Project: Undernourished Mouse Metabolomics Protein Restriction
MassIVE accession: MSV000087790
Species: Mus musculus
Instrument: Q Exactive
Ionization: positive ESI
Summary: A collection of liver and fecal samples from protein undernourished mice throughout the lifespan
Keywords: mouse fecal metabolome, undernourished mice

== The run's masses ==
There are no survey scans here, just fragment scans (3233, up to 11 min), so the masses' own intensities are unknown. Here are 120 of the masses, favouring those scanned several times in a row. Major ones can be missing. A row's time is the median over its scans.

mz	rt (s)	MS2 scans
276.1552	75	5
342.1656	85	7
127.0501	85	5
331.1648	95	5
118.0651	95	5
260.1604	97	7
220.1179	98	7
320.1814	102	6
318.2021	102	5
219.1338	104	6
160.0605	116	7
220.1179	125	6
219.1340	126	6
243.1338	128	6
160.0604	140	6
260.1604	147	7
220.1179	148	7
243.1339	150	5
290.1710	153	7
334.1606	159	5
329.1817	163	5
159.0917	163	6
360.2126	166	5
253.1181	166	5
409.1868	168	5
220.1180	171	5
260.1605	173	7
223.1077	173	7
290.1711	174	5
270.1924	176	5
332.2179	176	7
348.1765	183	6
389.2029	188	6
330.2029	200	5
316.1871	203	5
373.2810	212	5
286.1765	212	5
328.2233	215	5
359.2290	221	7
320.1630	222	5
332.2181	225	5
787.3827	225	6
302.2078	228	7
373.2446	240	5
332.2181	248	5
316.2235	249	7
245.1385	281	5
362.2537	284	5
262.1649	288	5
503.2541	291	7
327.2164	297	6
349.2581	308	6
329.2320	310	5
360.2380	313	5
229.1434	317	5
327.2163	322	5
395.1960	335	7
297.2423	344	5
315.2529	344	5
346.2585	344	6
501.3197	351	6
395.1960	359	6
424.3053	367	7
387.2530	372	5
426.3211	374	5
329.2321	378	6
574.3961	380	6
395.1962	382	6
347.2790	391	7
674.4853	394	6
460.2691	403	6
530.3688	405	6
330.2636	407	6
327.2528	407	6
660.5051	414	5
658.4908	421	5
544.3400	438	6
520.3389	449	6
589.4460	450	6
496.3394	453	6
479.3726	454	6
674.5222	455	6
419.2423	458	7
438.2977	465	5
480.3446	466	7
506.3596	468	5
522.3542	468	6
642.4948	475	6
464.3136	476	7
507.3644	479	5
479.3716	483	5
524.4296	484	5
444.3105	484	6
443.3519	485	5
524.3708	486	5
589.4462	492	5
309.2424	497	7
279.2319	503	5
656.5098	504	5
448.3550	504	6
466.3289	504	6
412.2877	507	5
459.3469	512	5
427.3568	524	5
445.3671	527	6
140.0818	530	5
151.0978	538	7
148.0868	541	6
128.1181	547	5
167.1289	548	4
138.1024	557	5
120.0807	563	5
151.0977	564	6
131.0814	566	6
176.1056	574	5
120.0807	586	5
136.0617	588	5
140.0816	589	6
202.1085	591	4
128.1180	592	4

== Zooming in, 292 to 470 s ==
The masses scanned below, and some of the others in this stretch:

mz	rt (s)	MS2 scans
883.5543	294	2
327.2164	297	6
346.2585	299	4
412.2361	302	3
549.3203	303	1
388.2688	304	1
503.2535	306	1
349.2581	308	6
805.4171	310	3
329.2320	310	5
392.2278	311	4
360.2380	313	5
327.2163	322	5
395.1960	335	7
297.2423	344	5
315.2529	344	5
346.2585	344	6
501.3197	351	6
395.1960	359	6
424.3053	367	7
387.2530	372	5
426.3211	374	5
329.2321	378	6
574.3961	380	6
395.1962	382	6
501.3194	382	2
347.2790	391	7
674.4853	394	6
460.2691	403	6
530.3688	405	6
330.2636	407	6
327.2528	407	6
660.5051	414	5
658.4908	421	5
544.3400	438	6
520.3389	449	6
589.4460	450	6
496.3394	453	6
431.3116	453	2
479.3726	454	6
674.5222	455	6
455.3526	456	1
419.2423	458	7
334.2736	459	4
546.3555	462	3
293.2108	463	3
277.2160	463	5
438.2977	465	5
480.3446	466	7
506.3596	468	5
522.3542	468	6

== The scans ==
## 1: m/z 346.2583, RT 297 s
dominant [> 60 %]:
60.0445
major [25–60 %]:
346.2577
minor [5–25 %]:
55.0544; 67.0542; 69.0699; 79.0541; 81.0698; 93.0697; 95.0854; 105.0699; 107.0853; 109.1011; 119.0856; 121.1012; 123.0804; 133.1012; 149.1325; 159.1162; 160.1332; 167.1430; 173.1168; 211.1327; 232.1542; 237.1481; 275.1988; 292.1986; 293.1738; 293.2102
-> Tentative composition C18H36NO5+.
Fragment ions: 346.2577 = C18H36NO5+ precursor | 293.2102 = C18H29O3+ | 232.1542 = C11H22NO4+ | 173.1168 = C9H17O3+ | 167.1430 = C11H19O+ | 160.1332 = C8H18NO2+ | 159.1162 = C12H15+ | 149.1325 = C11H17+ | 133.1012 = C10H13+ | 123.0804 = C8H11O+ | 121.1012 = C9H13+ | 119.0856 = C9H11+ | 109.1011 = C8H13+ | 107.0853 = C8H11+ | 105.0699 = C8H9+ | 95.0854 = C7H11+ | 93.0697 = C7H9+ | 81.0698 = C6H9+ | 79.0541 = C6H7+ | 69.0699 = C5H9+ | 67.0542 = C5H7+ | 60.0445 = C2H6NO+ | 55.0544 = C4H7+

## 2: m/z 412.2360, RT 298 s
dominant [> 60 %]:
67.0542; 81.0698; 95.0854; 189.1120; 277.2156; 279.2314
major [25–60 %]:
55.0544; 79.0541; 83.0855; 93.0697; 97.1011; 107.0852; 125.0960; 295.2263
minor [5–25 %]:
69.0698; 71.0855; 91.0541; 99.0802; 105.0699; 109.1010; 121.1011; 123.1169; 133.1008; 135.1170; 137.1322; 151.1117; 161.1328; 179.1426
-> Likely formula C18H34O7S ([M+NH4]+, ion C18H38NO7S+).
Fragment ions: 189.1120 = C9H17O4+ | 179.1426 = C12H19O+ | 161.1328 = C12H17+ | 151.1117 = C10H15O+ | 137.1322 = C10H17+ | 135.1170 = C10H15+ | 133.1008 = C10H13+ | 125.0960 = C8H13O+ | 123.1169 = C9H15+ | 121.1011 = C9H13+ | 109.1010 = C8H13+ | 107.0852 = C8H11+ | 105.0699 = C8H9+ | 99.0802 = C6H11O+ | 97.1011 = C7H13+ | 95.0854 = C7H11+ | 93.0697 = C7H9+ | 91.0541 = C7H7+ | 83.0855 = C6H11+ | 81.0698 = C6H9+ | 79.0541 = C6H7+ | 71.0855 = C5H11+ | 69.0698 = C5H9+ | 67.0542 = C5H7+ | 55.0544 = C4H7+

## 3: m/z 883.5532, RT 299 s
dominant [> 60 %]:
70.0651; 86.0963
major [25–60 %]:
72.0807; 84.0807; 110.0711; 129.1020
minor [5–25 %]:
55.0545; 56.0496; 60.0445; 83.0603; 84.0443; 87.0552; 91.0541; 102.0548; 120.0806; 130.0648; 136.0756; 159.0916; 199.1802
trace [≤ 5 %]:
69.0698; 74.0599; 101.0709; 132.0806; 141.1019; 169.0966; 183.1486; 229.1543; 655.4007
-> Fragments with one fitting formula: 159.0916 C10H11N2+, 136.0756 C8H10NO+, 130.0648 C9H8N+, 129.1020 C6H13N2O+, 120.0806 C8H10N+, 110.0711 C5H8N3+, 102.0548 C4H8NO2+, 91.0541 C7H7+, 87.0552 C3H7N2O+, 86.0963 C5H12N+, 84.0807 C5H10N+, 84.0443 C4H6NO+, 83.0603 C4H7N2+, 72.0807 C4H10N+, 70.0651 C4H8N+, 60.0445 C2H6NO+, 56.0496 C3H6N+, 55.0545 C4H7+. No formula scored well. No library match.

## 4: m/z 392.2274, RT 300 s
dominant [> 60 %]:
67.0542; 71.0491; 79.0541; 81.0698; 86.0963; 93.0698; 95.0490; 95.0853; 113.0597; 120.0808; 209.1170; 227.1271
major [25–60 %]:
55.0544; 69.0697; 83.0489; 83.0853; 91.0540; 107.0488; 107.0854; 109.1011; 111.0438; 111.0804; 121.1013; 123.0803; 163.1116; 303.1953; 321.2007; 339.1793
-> Tentative composition C18H34NO8+. This scan alone may not settle the call.
Fragment ions: 339.1793 = C18H27O6+ | 227.1271 = C12H19O4+ | 209.1170 = C12H17O3+ | 163.1116 = C11H15O+ | 123.0803 = C8H11O+ | 121.1013 = C9H13+ | 113.0597 = C6H9O2+ | 111.0804 = C7H11O+ | 111.0438 = C6H7O2+ | 109.1011 = C8H13+ | 107.0854 = C8H11+ | 107.0488 = C7H7O+ | 95.0853 = C7H11+ | 95.0490 = C6H7O+ | 93.0698 = C7H9+ | 91.0540 = C7H7+ | 83.0853 = C6H11+ | 83.0489 = C5H7O+ | 81.0698 = C6H9+ | 79.0541 = C6H7+ | 71.0491 = C4H7O+ | 69.0697 = C5H9+ | 67.0542 = C5H7+ | 55.0544 = C4H7+

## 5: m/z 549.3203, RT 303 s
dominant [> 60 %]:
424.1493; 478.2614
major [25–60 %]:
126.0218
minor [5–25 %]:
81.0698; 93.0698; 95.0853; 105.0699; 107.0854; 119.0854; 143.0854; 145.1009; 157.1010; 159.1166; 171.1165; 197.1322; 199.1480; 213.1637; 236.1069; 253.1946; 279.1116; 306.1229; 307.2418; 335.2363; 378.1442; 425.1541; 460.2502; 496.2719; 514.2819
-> [M+NH4]+ of C26H45NO8S; a weak lead is CC(CC(O)C(=O)NCCS(=O)(=O)O)C1CCC2C3C(O)CC4CC(O)CCC4(C)C3CC(O)C12C or something close to it. Likely class: Steroids and steroid derivatives.
Structure candidates for C26H45NO8S [M+NH4]+, most likely first: CC(CC(O)C(=O)NCCS(=O)(=O)O)C1CCC2C3C(O)CC4CC(O)CCC4(C)C3CC(O)C12C: 25% | CC(CC(O)C(=O)NCCS(=O)(=O)O)C1CC(O)C2C3C(O)CC4CC(O)CCC4(C)C3CCC12C: 7% | none of these: 68%
Fragment ions: 514.2819 = C26H44NO7S+ | 496.2719 = C26H42NO6S+ | 478.2614 = C26H40NO5S+ | 460.2502 = C26H38NO4S+ | 279.1116 = C17H15N2O2+ | 253.1946 = C19H25+ | 236.1069 = C16H14NO+ | 213.1637 = C16H21+ | 199.1480 = C15H19+ | 197.1322 = C15H17+ | 171.1165 = C13H15+ | 159.1166 = C12H15+ | 157.1010 = C12H13+ | 145.1009 = C11H13+ | 143.0854 = C11H11+ | 126.0218 = C2H8NO3S+ | 119.0854 = C9H11+ | 107.0854 = C8H11+ | 105.0699 = C8H9+ | 95.0853 = C7H11+ | 93.0698 = C7H9+ | 81.0698 = C6H9+

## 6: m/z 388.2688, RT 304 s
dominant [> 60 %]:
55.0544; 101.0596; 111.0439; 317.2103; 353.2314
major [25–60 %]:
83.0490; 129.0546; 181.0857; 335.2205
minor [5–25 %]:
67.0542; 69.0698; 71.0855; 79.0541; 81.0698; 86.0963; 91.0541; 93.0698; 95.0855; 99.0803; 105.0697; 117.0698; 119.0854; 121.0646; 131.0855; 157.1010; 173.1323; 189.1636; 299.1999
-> Tentatively 6-keto-PGF1a, CCCCCC(O)C=CC1C(O)CC(O)C1CC(=O)CCCCC(=O)O (C20H34O6, [M+NH4]+). Likely class: Fatty Acyls.
Structure candidates for C20H34O6 [M+NH4]+, most likely first: 6-keto-PGF1a, CCCCCC(O)C=CC1C(O)CC(O)C1CC(=O)CCCCC(=O)O: 61% | CCCCCC(O)C=CC1C(O)CC2OC(C(O)CCCC(=O)O)CC21: 5% | CCCCCC=CCC(O)C=CC(O)C1CC(O)C(CCCC(=O)O)O1: 4% | none of these: 30%
Fragment ions: 353.2314 = C20H33O5+ | 335.2205 = C20H31O4+ | 317.2103 = C20H29O3+ | 299.1999 = C20H27O2+ | 189.1636 = C14H21+ | 181.0857 = C10H13O3+ | 173.1323 = C13H17+ | 157.1010 = C12H13+ | 131.0855 = C10H11+ | 129.0546 = C6H9O3+ | 121.0646 = C8H9O+ | 119.0854 = C9H11+ | 117.0698 = C9H9+ | 111.0439 = C6H7O2+ | 105.0697 = C8H9+ | 101.0596 = C5H9O2+ | 99.0803 = C6H11O+ | 95.0855 = C7H11+ | 93.0698 = C7H9+ | 91.0541 = C7H7+ | 83.0490 = C5H7O+ | 81.0698 = C6H9+ | 79.0541 = C6H7+ | 71.0855 = C5H11+ | 69.0698 = C5H9+ | 67.0542 = C5H7+ | 55.0544 = C4H7+

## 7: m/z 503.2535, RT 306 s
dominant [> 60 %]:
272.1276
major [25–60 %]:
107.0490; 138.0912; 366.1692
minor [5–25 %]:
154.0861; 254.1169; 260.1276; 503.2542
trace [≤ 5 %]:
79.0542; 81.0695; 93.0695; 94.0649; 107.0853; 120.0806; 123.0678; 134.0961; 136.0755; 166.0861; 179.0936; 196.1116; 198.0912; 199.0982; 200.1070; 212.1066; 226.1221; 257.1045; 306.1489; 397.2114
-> Tentative composition C30H35N2O5+.
Fragment ions: 503.2542 = C30H35N2O5+ precursor | 366.1692 = C22H24NO4+ | 272.1276 = C16H18NO3+ | 260.1276 = C15H18NO3+ | 254.1169 = C16H16NO2+ | 212.1066 = C14H14NO+ | 154.0861 = C8H12NO2+ | 138.0912 = C8H12NO+ | 107.0490 = C7H7O+ | 94.0649 = C6H8N+

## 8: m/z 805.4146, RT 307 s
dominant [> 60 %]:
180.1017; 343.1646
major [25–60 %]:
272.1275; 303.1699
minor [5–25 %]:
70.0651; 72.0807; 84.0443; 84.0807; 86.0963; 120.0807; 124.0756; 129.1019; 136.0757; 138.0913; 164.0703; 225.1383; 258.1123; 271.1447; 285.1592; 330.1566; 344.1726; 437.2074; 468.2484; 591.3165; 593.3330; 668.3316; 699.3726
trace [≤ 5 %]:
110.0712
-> Fragments with one fitting formula: 138.0913 C8H12NO+, 136.0757 C8H10NO+, 129.1019 C6H13N2O+, 124.0756 C7H10NO+, 120.0807 C8H10N+, 86.0963 C5H12N+, 84.0807 C5H10N+, 84.0443 C4H6NO+, 72.0807 C4H10N+, 70.0651 C4H8N+. No formula scored well. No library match.

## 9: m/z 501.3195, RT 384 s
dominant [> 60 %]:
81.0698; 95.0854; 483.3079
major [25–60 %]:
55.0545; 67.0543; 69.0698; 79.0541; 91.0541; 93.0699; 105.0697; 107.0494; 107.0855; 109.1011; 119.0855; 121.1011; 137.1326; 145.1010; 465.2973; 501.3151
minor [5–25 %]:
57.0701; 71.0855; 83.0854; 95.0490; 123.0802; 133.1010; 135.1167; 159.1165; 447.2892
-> The ion is C30H45O6+. This scan alone may not settle the call.
Structure candidates for C30H44O6 [M+H]+, most likely first: C=C(C)C12CC(C)C34OC5(CCCCCCCC(C)C6C(C)C(=O)C(O)(CC7(C)OC7C3C1O5)C64)O2 (in silico): 6% | C=C(C)C12CC(C)C34OC(CCCCCCCCC)(OC1C3C=C(CO)CC1(O)C(=O)C(C)=CC14)O2: 5% | none of these: 89%
Fragment ions: 501.3151 = C30H45O6+ precursor | 447.2892 = C30H39O3+ | 159.1165 = C12H15+ | 145.1010 = C11H13+ | 137.1326 = C10H17+ | 135.1167 = C10H15+ | 133.1010 = C10H13+ | 123.0802 = C8H11O+ | 121.1011 = C9H13+ | 119.0855 = C9H11+ | 109.1011 = C8H13+ | 107.0855 = C8H11+ | 107.0494 = C7H7O+ | 105.0697 = C8H9+ | 95.0854 = C7H11+ | 95.0490 = C6H7O+ | 93.0699 = C7H9+ | 91.0541 = C7H7+ | 83.0854 = C6H11+ | 81.0698 = C6H9+ | 79.0541 = C6H7+ | 71.0855 = C5H11+ | 69.0698 = C5H9+ | 67.0543 = C5H7+ | 57.0701 = C4H9+ | 55.0545 = C4H7+

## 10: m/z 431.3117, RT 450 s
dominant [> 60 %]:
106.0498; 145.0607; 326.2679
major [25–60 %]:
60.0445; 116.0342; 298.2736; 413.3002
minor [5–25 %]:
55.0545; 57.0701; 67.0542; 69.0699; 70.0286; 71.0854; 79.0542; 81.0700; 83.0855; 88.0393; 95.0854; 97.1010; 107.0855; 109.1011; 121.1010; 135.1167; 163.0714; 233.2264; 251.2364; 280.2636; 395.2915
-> Likely formula C22H42N2O6 ([M+H]+, ion C22H43N2O6+). Likely class: Carboxylic acids and derivatives.
Fragment ions: 413.3002 = C22H41N2O5+ | 326.2679 = C19H36NO3+ | 298.2736 = C18H36NO2+ | 280.2636 = C18H34NO+ | 251.2364 = C17H31O+ | 233.2264 = C17H29+ | 163.0714 = C5H11N2O4+ | 145.0607 = C5H9N2O3+ | 135.1167 = C10H15+ | 121.1010 = C9H13+ | 116.0342 = C4H6NO3+ | 109.1011 = C8H13+ | 107.0855 = C8H11+ | 106.0498 = C3H8NO3+ | 97.1010 = C7H13+ | 95.0854 = C7H11+ | 88.0393 = C3H6NO2+ | 83.0855 = C6H11+ | 81.0700 = C6H9+ | 79.0542 = C6H7+ | 71.0854 = C5H11+ | 70.0286 = C3H4NO+ | 69.0699 = C5H9+ | 67.0542 = C5H7+ | 60.0445 = C2H6NO+ | 57.0701 = C4H9+ | 55.0545 = C4H7+

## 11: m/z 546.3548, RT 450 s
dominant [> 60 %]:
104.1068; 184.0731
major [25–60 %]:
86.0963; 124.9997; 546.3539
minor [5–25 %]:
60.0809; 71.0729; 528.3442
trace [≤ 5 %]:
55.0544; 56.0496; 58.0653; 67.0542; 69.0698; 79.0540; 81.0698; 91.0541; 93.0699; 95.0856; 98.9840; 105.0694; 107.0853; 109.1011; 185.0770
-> [M+H]+ of LPC 20:3, C28H52NO7P (rule-based lipid annotation).
Fragment ions: 546.3539 = C28H53NO7P+ precursor | 528.3442 = C28H51NO6P+ | 184.0731 = C5H15NO4P+ | 124.9997 = C2H6O4P+ | 104.1068 = C5H14NO+ | 86.0963 = C5H12N+ | 60.0809 = C3H10N+

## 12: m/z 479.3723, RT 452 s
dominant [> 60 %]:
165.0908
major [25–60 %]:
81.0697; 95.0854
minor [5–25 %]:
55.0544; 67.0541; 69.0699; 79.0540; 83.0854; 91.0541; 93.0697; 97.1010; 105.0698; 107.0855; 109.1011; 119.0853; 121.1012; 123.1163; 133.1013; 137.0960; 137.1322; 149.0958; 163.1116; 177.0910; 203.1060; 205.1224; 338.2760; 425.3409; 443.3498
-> The ion is C29H51O5+. Likely class: Prenol lipids.
Fragment ions: 425.3409 = C29H45O2+ | 205.1224 = C13H17O2+ | 203.1060 = C13H15O2+ | 177.0910 = C11H13O2+ | 165.0908 = C10H13O2+ | 163.1116 = C11H15O+ | 149.0958 = C10H13O+ | 137.1322 = C10H17+ | 137.0960 = C9H13O+ | 133.1013 = C10H13+ | 123.1163 = C9H15+ | 121.1012 = C9H13+ | 119.0853 = C9H11+ | 109.1011 = C8H13+ | 107.0855 = C8H11+ | 105.0698 = C8H9+ | 97.1010 = C7H13+ | 95.0854 = C7H11+ | 93.0697 = C7H9+ | 91.0541 = C7H7+ | 83.0854 = C6H11+ | 81.0697 = C6H9+ | 79.0540 = C6H7+ | 69.0699 = C5H9+ | 67.0541 = C5H7+ | 55.0544 = C4H7+

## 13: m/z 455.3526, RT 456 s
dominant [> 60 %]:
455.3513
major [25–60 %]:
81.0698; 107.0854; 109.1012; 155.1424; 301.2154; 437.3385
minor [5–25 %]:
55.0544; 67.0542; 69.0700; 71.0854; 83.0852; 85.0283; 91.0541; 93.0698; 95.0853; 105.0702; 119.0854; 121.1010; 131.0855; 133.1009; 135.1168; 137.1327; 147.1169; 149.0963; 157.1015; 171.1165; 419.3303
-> The ion is C30H47O3+.
Fragment ions: 455.3513 = C30H47O3+ precursor | 419.3303 = C30H43O+ | 301.2154 = C20H29O2+ | 171.1165 = C13H15+ | 157.1015 = C12H13+ | 155.1424 = C10H19O+ | 149.0963 = C10H13O+ | 147.1169 = C11H15+ | 137.1327 = C10H17+ | 135.1168 = C10H15+ | 133.1009 = C10H13+ | 131.0855 = C10H11+ | 121.1010 = C9H13+ | 119.0854 = C9H11+ | 109.1012 = C8H13+ | 107.0854 = C8H11+ | 105.0702 = C8H9+ | 95.0853 = C7H11+ | 93.0698 = C7H9+ | 91.0541 = C7H7+ | 85.0283 = C4H5O2+ | 83.0852 = C6H11+ | 81.0698 = C6H9+ | 71.0854 = C5H11+ | 69.0700 = C5H9+ | 67.0542 = C5H7+ | 55.0544 = C4H7+

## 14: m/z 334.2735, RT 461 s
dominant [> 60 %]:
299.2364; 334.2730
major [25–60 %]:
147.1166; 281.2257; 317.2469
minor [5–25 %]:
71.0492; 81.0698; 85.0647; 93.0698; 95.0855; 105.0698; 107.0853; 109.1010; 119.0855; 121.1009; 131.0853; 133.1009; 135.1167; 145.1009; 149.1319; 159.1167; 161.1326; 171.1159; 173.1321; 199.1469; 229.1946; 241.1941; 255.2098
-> The ion is C21H36NO2+. Likely class: Steroids and steroid derivatives.
Fragment ions: 334.2730 = C21H36NO2+ precursor | 317.2469 = C21H33O2+ | 299.2364 = C21H31O+ | 281.2257 = C21H29+ | 255.2098 = C19H27+ | 241.1941 = C18H25+ | 229.1946 = C17H25+ | 173.1321 = C13H17+ | 171.1159 = C13H15+ | 161.1326 = C12H17+ | 159.1167 = C12H15+ | 149.1319 = C11H17+ | 147.1166 = C11H15+ | 145.1009 = C11H13+ | 135.1167 = C10H15+ | 133.1009 = C10H13+ | 131.0853 = C10H11+ | 121.1009 = C9H13+ | 119.0855 = C9H11+ | 109.1010 = C8H13+ | 107.0853 = C8H11+ | 105.0698 = C8H9+ | 95.0855 = C7H11+ | 93.0698 = C7H9+ | 85.0647 = C5H9O+ | 81.0698 = C6H9+ | 71.0492 = C4H7O+

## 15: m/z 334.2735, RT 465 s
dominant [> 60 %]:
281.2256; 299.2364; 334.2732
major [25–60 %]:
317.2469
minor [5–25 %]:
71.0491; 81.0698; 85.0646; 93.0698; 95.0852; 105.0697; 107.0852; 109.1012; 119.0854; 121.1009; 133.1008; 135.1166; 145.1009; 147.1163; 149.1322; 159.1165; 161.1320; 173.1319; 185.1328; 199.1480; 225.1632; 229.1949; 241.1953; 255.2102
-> The ion is C21H36NO2+. Likely class: Steroids and steroid derivatives.
Fragment ions: 334.2732 = C21H36NO2+ precursor | 317.2469 = C21H33O2+ | 299.2364 = C21H31O+ | 281.2256 = C21H29+ | 255.2102 = C19H27+ | 241.1953 = C18H25+ | 229.1949 = C17H25+ | 173.1319 = C13H17+ | 161.1320 = C12H17+ | 159.1165 = C12H15+ | 149.1322 = C11H17+ | 147.1163 = C11H15+ | 145.1009 = C11H13+ | 135.1166 = C10H15+ | 133.1008 = C10H13+ | 121.1009 = C9H13+ | 119.0854 = C9H11+ | 109.1012 = C8H13+ | 107.0852 = C8H11+ | 105.0697 = C8H9+ | 95.0852 = C7H11+ | 93.0698 = C7H9+ | 85.0646 = C5H9O+ | 81.0698 = C6H9+ | 71.0491 = C4H7O+

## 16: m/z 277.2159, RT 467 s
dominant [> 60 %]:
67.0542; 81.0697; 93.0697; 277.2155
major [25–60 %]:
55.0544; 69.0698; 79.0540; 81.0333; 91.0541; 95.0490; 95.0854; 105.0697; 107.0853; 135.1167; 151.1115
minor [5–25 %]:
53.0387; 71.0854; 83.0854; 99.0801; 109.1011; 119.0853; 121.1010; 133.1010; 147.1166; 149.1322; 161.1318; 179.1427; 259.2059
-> The ion is C18H29O2+.
Fragment ions: 277.2155 = C18H29O2+ precursor | 259.2059 = C18H27O+ | 179.1427 = C12H19O+ | 161.1318 = C12H17+ | 151.1115 = C10H15O+ | 149.1322 = C11H17+ | 147.1166 = C11H15+ | 135.1167 = C10H15+ | 133.1010 = C10H13+ | 121.1010 = C9H13+ | 119.0853 = C9H11+ | 109.1011 = C8H13+ | 107.0853 = C8H11+ | 105.0697 = C8H9+ | 99.0801 = C6H11O+ | 95.0854 = C7H11+ | 95.0490 = C6H7O+ | 93.0697 = C7H9+ | 91.0541 = C7H7+ | 83.0854 = C6H11+ | 81.0697 = C6H9+ | 81.0333 = C5H5O+ | 79.0540 = C6H7+ | 71.0854 = C5H11+ | 69.0698 = C5H9+ | 67.0542 = C5H7+ | 55.0544 = C4H7+ | 53.0387 = C4H5+

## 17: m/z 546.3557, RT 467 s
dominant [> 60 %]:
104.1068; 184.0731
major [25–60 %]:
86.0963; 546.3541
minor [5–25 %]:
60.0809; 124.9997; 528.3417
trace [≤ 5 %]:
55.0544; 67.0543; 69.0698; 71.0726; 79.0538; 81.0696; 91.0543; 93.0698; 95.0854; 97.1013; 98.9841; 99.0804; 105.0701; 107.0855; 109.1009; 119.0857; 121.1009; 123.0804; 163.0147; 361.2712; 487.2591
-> LPC 20:3, C28H52NO7P, [M+H]+; lysophosphatidylcholine by its class-specific fragments.
Fragment ions: 546.3541 = C28H53NO7P+ precursor | 184.0731 = C5H15NO4P+ | 124.9997 = C2H6O4P+ | 104.1068 = C5H14NO+ | 95.0854 = C7H11+ | 86.0963 = C5H12N+ | 81.0696 = C6H9+ | 67.0543 = C5H7+ | 60.0809 = C3H10N+

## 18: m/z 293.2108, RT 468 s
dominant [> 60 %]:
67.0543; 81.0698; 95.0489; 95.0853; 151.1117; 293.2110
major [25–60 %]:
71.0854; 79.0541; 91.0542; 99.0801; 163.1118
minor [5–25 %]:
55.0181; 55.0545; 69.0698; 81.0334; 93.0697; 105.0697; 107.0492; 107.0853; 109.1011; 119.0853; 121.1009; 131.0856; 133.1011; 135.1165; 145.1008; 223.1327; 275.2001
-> The ion is C18H29O3+. Likely class: Fatty Acyls.
Fragment ions: 293.2110 = C18H29O3+ precursor | 275.2001 = C18H27O2+ | 223.1327 = C13H19O3+ | 163.1118 = C11H15O+ | 151.1117 = C10H15O+ | 145.1008 = C11H13+ | 135.1165 = C10H15+ | 133.1011 = C10H13+ | 131.0856 = C10H11+ | 121.1009 = C9H13+ | 119.0853 = C9H11+ | 109.1011 = C8H13+ | 107.0853 = C8H11+ | 107.0492 = C7H7O+ | 105.0697 = C8H9+ | 99.0801 = C6H11O+ | 95.0853 = C7H11+ | 95.0489 = C6H7O+ | 93.0697 = C7H9+ | 91.0542 = C7H7+ | 81.0698 = C6H9+ | 81.0334 = C5H5O+ | 79.0541 = C6H7+ | 71.0854 = C5H11+ | 69.0698 = C5H9+ | 67.0543 = C5H7+ | 55.0545 = C4H7+ | 55.0181 = C3H3O+

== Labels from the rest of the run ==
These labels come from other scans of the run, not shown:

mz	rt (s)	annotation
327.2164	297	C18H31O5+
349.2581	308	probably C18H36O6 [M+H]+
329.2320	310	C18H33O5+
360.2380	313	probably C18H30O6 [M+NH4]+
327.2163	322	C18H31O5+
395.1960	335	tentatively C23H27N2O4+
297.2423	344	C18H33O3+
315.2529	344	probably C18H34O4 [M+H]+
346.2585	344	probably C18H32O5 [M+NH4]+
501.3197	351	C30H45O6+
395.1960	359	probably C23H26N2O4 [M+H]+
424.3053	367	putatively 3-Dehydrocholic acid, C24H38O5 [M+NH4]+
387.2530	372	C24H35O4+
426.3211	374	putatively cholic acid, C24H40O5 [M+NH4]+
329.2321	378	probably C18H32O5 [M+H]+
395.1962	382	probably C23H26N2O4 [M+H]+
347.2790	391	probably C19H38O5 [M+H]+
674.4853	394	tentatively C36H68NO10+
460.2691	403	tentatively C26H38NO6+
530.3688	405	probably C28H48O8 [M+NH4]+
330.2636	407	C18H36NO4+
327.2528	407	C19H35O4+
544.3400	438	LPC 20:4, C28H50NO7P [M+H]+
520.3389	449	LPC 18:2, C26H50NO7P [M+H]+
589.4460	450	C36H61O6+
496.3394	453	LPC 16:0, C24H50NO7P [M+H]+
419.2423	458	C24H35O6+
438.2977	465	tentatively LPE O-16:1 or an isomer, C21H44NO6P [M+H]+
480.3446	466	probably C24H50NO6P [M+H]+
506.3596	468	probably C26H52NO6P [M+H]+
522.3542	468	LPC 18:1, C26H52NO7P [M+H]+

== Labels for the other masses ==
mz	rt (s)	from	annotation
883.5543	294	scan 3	unknown
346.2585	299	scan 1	tentatively C18H36NO5+
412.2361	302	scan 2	probably C18H34O7S [M+NH4]+
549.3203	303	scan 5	tentatively CC(CC(O)C(=O)NCCS(=O)(=O)O)C1CCC2C3C(O)CC4CC(O)CCC4(C)C3CC(O)C12C or an isomer, C26H45NO8S [M+NH4]+
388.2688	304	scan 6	tentatively 6-keto-PGF1a, C20H34O6 [M+NH4]+
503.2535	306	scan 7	tentatively C30H35N2O5+
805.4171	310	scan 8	unknown
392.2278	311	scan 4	tentatively C18H34NO8+
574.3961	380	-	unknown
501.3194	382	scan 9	probably C30H45O6+
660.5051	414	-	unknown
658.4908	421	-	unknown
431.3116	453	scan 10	probably C22H42N2O6 [M+H]+
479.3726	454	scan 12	C29H51O5+
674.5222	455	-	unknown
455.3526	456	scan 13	C30H47O3+
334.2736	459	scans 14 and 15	C21H36NO2+
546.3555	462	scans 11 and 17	LPC 20:3, C28H52NO7P [M+H]+
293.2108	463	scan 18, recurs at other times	C18H29O3+ (perhaps background, or a peak's tail)
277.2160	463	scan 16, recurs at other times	C18H29O2+ (perhaps background, or a peak's tail)